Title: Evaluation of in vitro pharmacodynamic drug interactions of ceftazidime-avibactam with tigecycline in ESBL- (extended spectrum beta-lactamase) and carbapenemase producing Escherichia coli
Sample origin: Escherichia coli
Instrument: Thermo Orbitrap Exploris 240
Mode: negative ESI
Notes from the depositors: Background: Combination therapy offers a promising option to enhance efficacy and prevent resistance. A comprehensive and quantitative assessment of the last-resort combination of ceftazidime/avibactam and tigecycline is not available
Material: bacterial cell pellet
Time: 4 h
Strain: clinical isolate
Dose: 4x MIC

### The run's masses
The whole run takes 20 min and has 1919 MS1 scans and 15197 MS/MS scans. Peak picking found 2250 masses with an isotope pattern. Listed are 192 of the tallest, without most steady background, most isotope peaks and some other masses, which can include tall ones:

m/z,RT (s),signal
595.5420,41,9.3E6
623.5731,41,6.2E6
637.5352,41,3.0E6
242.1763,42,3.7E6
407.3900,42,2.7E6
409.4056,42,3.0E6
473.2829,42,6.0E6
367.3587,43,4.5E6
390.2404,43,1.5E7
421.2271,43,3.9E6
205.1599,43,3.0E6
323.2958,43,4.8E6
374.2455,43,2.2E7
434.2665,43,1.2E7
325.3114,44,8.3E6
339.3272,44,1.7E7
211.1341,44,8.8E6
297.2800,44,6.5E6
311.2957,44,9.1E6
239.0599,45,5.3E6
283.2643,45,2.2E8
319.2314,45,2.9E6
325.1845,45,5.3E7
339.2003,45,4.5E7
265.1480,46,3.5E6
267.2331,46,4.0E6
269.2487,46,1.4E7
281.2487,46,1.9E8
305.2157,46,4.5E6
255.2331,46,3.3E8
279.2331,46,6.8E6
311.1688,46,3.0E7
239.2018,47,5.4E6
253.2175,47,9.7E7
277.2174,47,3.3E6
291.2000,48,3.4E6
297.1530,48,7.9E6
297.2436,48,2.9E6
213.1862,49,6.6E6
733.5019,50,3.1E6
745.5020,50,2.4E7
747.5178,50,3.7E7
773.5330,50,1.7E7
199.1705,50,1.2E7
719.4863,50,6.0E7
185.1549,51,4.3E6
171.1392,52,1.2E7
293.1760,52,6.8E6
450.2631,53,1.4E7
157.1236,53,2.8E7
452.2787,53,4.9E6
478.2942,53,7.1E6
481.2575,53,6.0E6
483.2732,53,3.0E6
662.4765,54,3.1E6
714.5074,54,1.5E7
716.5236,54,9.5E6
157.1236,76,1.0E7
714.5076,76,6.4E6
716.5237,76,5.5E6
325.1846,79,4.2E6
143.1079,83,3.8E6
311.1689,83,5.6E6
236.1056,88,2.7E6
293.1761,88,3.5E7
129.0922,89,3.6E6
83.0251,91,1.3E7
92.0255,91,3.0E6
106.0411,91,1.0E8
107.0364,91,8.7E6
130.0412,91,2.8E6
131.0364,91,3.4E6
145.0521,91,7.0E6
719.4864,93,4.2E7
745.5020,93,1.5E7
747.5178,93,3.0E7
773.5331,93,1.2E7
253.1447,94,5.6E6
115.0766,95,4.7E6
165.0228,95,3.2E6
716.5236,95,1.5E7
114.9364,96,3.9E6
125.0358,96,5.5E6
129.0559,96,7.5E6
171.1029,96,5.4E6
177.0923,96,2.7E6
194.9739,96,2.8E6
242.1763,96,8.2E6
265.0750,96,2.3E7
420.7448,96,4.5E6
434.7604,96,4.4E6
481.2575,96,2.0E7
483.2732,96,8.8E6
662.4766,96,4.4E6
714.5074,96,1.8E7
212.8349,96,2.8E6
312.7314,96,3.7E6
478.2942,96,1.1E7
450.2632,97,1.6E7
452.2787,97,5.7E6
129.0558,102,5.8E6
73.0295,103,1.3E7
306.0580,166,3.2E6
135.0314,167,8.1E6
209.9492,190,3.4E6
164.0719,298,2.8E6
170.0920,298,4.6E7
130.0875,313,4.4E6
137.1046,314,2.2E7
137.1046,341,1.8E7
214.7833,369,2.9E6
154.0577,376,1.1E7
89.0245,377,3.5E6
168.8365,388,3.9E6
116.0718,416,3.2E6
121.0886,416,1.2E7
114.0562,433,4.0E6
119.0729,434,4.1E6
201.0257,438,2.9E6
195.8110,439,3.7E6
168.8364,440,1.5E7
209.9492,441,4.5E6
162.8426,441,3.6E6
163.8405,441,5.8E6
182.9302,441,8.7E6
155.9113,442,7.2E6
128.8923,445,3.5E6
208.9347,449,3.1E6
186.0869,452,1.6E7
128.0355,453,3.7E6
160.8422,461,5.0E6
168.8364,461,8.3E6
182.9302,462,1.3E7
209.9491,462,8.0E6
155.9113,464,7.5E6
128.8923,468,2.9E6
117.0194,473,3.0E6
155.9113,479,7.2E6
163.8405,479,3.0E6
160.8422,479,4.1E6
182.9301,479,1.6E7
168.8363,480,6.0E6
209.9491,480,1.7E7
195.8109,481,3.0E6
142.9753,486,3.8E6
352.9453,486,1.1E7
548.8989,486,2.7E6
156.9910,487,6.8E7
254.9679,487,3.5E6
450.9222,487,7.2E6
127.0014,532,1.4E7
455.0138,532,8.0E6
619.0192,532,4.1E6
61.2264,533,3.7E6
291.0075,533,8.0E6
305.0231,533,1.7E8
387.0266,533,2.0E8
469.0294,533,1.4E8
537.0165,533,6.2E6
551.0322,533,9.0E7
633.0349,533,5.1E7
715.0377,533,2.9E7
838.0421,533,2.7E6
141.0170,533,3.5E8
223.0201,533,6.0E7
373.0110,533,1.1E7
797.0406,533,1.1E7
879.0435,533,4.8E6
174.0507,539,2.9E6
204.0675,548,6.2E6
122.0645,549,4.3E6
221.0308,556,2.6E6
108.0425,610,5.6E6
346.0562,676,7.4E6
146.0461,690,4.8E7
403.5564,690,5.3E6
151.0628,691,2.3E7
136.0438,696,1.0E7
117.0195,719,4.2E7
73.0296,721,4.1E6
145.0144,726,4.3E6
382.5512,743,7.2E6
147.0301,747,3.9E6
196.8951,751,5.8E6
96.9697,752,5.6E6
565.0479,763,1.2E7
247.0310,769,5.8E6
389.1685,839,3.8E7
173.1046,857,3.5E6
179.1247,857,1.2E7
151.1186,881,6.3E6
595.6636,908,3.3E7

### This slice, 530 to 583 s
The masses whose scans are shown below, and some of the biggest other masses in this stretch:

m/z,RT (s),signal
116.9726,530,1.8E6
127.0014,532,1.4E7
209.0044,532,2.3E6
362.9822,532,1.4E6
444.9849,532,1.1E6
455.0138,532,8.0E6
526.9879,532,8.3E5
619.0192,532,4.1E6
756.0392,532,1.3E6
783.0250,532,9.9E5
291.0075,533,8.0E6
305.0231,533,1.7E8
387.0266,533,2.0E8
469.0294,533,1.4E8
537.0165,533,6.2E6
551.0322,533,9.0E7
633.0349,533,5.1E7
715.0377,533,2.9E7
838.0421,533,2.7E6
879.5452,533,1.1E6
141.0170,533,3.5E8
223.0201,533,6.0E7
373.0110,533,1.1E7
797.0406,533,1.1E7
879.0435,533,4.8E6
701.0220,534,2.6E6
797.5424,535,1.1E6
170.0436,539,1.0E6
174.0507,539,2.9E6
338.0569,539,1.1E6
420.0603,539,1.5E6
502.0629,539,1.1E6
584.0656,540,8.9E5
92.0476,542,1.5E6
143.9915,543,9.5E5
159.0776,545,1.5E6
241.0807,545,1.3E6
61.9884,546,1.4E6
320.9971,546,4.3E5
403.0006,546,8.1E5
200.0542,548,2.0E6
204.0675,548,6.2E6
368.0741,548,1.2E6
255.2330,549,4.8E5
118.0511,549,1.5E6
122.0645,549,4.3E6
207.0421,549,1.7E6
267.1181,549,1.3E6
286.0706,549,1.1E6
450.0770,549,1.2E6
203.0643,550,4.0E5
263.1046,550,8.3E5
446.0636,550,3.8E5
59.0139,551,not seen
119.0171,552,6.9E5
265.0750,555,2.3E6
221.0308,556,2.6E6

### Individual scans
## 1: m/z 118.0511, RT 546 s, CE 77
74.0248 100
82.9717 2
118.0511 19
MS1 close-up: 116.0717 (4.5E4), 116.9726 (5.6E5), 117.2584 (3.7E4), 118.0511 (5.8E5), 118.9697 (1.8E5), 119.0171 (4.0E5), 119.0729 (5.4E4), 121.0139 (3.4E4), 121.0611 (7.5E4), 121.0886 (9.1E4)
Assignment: Likely formula C4H9NO3 ([M-H]-, ion C4H8NO3-). Estimated probability 0.98.
Fragment ions:
- m/z 74.0248 C2H4NO2- (loss of C2H4O)
- m/z 118.0511 precursor
Structure candidates for C4H9NO3 [M-H]-, most likely first:
- threonine, CC(O)C(N)C(=O)O, p=0.36
- O-methylserine, COCC(N)C(=O)O, p=0.07
- 2-hydroxy-N-(1-hydroxyethyl)acetamide, CC(O)NC(=O)CO, p=0.03
- not listed, p=0.54

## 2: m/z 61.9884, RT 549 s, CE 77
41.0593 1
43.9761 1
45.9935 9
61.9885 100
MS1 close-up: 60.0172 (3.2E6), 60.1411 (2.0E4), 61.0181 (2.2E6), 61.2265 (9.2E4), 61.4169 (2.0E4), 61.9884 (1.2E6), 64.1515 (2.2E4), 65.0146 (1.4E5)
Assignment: Composition NO3-; not identified further. May be an in-source fragment.

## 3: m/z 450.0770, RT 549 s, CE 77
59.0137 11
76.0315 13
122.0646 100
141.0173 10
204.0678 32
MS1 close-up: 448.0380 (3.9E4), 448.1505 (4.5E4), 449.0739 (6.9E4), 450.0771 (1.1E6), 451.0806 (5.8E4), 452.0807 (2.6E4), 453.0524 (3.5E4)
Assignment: Tentative formulas, best first: C25H15F3NO2S-, score 0.21.

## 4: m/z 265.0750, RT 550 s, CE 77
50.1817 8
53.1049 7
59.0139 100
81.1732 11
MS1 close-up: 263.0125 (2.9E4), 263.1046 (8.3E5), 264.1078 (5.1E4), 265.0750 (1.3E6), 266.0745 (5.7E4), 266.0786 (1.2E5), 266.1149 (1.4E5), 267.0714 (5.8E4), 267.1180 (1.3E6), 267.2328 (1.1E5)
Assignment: Likely formula C10H18O6S ([M-H]-, ion C10H17O6S-). This scan alone may not settle the call. Estimated probability 0.74.
Fragment ions:
- m/z 59.0139 C2H3O2-

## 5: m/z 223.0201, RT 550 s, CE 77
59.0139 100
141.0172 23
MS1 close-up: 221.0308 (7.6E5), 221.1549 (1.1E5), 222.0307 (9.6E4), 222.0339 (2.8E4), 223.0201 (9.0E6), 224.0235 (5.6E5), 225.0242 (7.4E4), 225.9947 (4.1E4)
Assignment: Reads as salt cluster ion (C6H9O6Na2-). Estimated probability 0.97.

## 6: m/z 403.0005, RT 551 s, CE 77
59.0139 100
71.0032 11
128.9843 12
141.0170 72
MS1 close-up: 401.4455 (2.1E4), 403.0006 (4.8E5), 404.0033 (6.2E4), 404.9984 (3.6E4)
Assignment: Reads as salt cluster ion (C8H15O12PNa3-). This scan alone may not settle the call. Estimated probability 0.92.

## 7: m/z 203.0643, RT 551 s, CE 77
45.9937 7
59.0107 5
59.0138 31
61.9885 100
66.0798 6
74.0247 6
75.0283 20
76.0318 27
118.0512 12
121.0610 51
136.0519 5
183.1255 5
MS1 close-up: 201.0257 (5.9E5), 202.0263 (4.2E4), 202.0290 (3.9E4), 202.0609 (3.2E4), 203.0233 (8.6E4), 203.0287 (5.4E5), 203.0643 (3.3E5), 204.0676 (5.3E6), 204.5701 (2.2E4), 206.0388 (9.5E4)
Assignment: No annotation. The spectrum may be mixed.

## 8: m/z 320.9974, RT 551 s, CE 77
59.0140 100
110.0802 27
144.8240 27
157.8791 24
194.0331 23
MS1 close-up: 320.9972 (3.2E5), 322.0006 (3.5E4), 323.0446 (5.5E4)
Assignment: Reads as salt cluster ion (C8H12O8Na2K-). This scan alone may not settle the call. Estimated probability 0.95.

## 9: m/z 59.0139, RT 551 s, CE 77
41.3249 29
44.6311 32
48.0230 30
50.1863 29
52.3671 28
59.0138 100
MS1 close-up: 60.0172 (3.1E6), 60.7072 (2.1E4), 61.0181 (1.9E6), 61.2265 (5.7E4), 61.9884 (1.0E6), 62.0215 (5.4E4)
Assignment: Composition C2H3O2-; not identified further. This scan alone may not settle the call. Some main peaks are unassigned, so the spectrum may be mixed.

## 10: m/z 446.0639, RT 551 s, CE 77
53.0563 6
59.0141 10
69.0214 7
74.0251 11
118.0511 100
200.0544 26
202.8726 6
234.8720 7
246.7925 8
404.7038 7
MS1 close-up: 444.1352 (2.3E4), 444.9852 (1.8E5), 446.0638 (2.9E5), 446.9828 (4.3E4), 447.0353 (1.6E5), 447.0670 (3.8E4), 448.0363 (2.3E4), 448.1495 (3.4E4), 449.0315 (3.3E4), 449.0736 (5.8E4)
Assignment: No annotation.

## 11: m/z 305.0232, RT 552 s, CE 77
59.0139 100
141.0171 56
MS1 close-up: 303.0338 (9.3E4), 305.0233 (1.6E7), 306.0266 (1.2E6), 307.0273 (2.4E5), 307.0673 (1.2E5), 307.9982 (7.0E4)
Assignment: Reads as salt cluster ion (C8H12O8Na3-). Estimated probability 0.97.

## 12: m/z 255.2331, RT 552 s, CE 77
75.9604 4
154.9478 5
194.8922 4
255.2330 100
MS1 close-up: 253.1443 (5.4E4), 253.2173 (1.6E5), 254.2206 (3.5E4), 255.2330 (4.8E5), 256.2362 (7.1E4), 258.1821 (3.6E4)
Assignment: Composition C16H31O2-; not identified further.

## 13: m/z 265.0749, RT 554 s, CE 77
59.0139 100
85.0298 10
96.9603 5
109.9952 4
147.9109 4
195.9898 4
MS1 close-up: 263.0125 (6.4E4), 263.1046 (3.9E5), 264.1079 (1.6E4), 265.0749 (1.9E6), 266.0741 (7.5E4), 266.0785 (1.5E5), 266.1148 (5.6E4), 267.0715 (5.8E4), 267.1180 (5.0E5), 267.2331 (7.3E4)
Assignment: Ion formula probably C10H17O6S-. This scan alone may not settle the call. Estimated probability 0.89.
Fragment ions:
- m/z 59.0139 C2H3O2-
- m/z 85.0298 C4H5O2-
- m/z 96.9603 HO4S-

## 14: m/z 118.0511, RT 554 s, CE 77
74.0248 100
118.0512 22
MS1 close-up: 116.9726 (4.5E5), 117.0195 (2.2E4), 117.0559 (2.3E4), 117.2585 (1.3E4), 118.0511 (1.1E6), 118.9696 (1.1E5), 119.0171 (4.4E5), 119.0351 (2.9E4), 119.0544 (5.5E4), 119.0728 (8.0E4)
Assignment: Likely formula C4H9NO3 ([M-H]-, ion C4H8NO3-). This scan alone may not settle the call. Estimated probability 0.91.
Fragment ions:
- m/z 74.0248 C2H4NO2- (loss of C2H4O)
- m/z 118.0512 precursor
Structure candidates for C4H9NO3 [M-H]-, most likely first:
- threonine, CC(O)C(N)C(=O)O, p=0.32
- O-methylserine, COCC(N)C(=O)O, p=0.05
- not listed, p=0.63

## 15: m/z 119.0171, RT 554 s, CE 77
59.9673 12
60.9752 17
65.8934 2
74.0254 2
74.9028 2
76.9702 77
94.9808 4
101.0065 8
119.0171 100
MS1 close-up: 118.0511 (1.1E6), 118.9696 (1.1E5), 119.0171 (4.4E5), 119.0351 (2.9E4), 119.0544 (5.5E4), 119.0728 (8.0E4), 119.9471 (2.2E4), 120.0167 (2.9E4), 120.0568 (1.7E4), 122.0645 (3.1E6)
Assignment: Ion formula probably C4H7O2S-. Estimated probability 0.51. Class: Sulfonyls.
Fragment ions:
- m/z 60.9752 CHOS- (loss of C3H6O)
- m/z 76.9702 CHO2S- (loss of C3H6)
- m/z 101.0065 C4H5OS- (loss of H2O)
- m/z 119.0171 precursor

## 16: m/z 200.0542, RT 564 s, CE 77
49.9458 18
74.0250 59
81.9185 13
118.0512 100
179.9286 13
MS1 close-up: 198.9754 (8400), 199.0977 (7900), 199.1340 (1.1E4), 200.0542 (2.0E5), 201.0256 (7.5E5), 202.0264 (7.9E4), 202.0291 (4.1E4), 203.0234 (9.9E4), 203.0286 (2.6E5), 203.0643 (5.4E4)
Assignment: This mass peaks at the same time as that of scan 1, and together they fit one molecule, C4H9NO3, as [M-H]- there and [M-H+CH3COONa]- here. From this scan alone: No annotation.

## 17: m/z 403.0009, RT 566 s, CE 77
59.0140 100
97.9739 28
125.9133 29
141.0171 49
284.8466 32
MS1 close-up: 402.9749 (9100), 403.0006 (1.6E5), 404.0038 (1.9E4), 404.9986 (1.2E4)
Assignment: Reads as salt cluster ion (C10H15O10Na3K-). This scan alone may not settle the call. Estimated probability 0.94.

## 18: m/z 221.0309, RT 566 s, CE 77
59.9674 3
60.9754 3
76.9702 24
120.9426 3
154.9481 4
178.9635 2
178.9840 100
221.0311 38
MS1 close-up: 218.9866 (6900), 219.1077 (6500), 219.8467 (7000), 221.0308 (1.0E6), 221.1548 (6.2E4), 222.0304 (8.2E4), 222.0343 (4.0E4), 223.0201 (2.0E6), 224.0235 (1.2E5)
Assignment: Likely inorganic or metal-containing ion. Estimated probability 0.80.

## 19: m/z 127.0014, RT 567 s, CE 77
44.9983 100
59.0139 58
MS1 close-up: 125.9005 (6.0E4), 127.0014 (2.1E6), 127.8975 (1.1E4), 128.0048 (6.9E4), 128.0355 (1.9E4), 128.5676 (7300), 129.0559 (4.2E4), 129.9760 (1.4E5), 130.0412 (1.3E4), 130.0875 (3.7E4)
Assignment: Reads as salt cluster ion (C3H4O4Na-). This scan alone may not settle the call. Estimated probability 0.95.

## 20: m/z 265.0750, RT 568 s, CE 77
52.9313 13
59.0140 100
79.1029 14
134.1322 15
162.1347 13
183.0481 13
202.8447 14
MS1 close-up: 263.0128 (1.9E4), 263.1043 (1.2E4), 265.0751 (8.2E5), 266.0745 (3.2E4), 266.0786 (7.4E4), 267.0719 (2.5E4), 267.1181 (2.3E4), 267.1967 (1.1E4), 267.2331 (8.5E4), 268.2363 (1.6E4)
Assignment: Ion formula probably C10H17O6S-. This scan alone may not settle the call. Estimated probability 0.75.
Fragment ions:
- m/z 59.0140 C2H3O2-
- m/z 183.0481 C9H11O2S-

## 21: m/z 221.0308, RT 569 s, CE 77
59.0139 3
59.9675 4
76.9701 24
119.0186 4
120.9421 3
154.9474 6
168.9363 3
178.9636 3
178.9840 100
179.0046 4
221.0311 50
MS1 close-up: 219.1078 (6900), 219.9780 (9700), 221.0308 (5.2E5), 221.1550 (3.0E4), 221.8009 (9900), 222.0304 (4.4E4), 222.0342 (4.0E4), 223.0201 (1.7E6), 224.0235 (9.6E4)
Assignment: Likely inorganic or metal-containing ion. Estimated probability 0.80.

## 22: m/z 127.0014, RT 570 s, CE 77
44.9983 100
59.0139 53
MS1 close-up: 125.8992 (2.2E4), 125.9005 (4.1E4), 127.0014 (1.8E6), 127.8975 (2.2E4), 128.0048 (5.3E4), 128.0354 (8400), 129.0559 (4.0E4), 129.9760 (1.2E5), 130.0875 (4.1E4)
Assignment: Reads as salt cluster ion (C3H4O4Na-). This scan alone may not settle the call. Estimated probability 0.95.

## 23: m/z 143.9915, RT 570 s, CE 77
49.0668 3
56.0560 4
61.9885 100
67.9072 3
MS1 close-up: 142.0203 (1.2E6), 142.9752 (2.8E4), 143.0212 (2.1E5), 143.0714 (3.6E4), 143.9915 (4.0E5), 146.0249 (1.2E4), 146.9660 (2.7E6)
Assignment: Reads as salt cluster ion (C2H3NO5Na-). This scan alone may not settle the call. Estimated probability 0.95.

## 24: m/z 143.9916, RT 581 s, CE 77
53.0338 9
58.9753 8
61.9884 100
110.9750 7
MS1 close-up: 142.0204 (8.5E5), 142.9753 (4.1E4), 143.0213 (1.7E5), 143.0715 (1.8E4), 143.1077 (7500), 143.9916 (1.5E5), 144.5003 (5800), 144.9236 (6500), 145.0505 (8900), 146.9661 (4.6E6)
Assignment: Reads as salt cluster ion (C2H3NO5Na-). This scan alone may not settle the call. Estimated probability 0.95.

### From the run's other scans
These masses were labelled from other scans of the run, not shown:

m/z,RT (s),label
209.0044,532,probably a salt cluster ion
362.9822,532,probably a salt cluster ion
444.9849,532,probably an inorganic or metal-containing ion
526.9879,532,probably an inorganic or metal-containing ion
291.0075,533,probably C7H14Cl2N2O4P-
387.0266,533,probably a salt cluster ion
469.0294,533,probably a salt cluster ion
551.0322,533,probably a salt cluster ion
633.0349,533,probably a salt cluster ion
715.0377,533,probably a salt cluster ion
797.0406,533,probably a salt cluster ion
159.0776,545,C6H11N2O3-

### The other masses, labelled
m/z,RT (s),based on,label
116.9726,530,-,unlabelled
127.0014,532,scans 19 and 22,probably a salt cluster ion
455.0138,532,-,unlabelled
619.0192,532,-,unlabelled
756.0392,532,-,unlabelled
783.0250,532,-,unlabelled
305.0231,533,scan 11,probably a salt cluster ion
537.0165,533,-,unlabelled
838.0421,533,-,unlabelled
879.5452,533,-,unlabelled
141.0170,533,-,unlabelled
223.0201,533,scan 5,probably a salt cluster ion
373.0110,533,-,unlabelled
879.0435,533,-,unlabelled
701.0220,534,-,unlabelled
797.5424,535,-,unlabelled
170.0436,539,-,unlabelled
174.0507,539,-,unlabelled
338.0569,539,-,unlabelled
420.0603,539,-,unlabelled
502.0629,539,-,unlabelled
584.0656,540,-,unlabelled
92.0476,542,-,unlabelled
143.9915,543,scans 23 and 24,probably a salt cluster ion
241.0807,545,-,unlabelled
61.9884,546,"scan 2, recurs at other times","probably NO3- (perhaps background, or a peak's tail)"
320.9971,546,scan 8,probably a salt cluster ion
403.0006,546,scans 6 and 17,probably a salt cluster ion
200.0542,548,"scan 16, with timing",probably [M-H+CH3COONa]- of the molecule that gives 118.0511 (C4H9NO3)
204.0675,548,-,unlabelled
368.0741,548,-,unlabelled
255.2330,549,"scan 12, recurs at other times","probably C16H31O2- (perhaps background, or a peak's tail)"
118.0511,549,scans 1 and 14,probably C4H9NO3 [M-H]-
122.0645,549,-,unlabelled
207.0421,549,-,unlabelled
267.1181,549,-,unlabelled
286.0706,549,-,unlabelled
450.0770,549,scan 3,unlabelled
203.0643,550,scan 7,unlabelled
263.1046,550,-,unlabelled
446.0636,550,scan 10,unlabelled
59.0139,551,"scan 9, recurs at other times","probably C2H3O2- (the spectrum may be mixed) (not in the survey scan, so doubtful) (perhaps background, or a peak's tail)"
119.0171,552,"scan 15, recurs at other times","tentatively C4H7O2S- (perhaps background, or a peak's tail)"
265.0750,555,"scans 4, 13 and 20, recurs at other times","probably C10H18O6S [M-H]- (perhaps background, or a peak's tail)"
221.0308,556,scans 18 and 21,probably an inorganic or metal-containing ion

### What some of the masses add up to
- At 549 s, 2 masses probably come from one molecule, C4H9NO3: 118.0511 [M-H]- and 200.0542 [M-H+CH3COONa]-.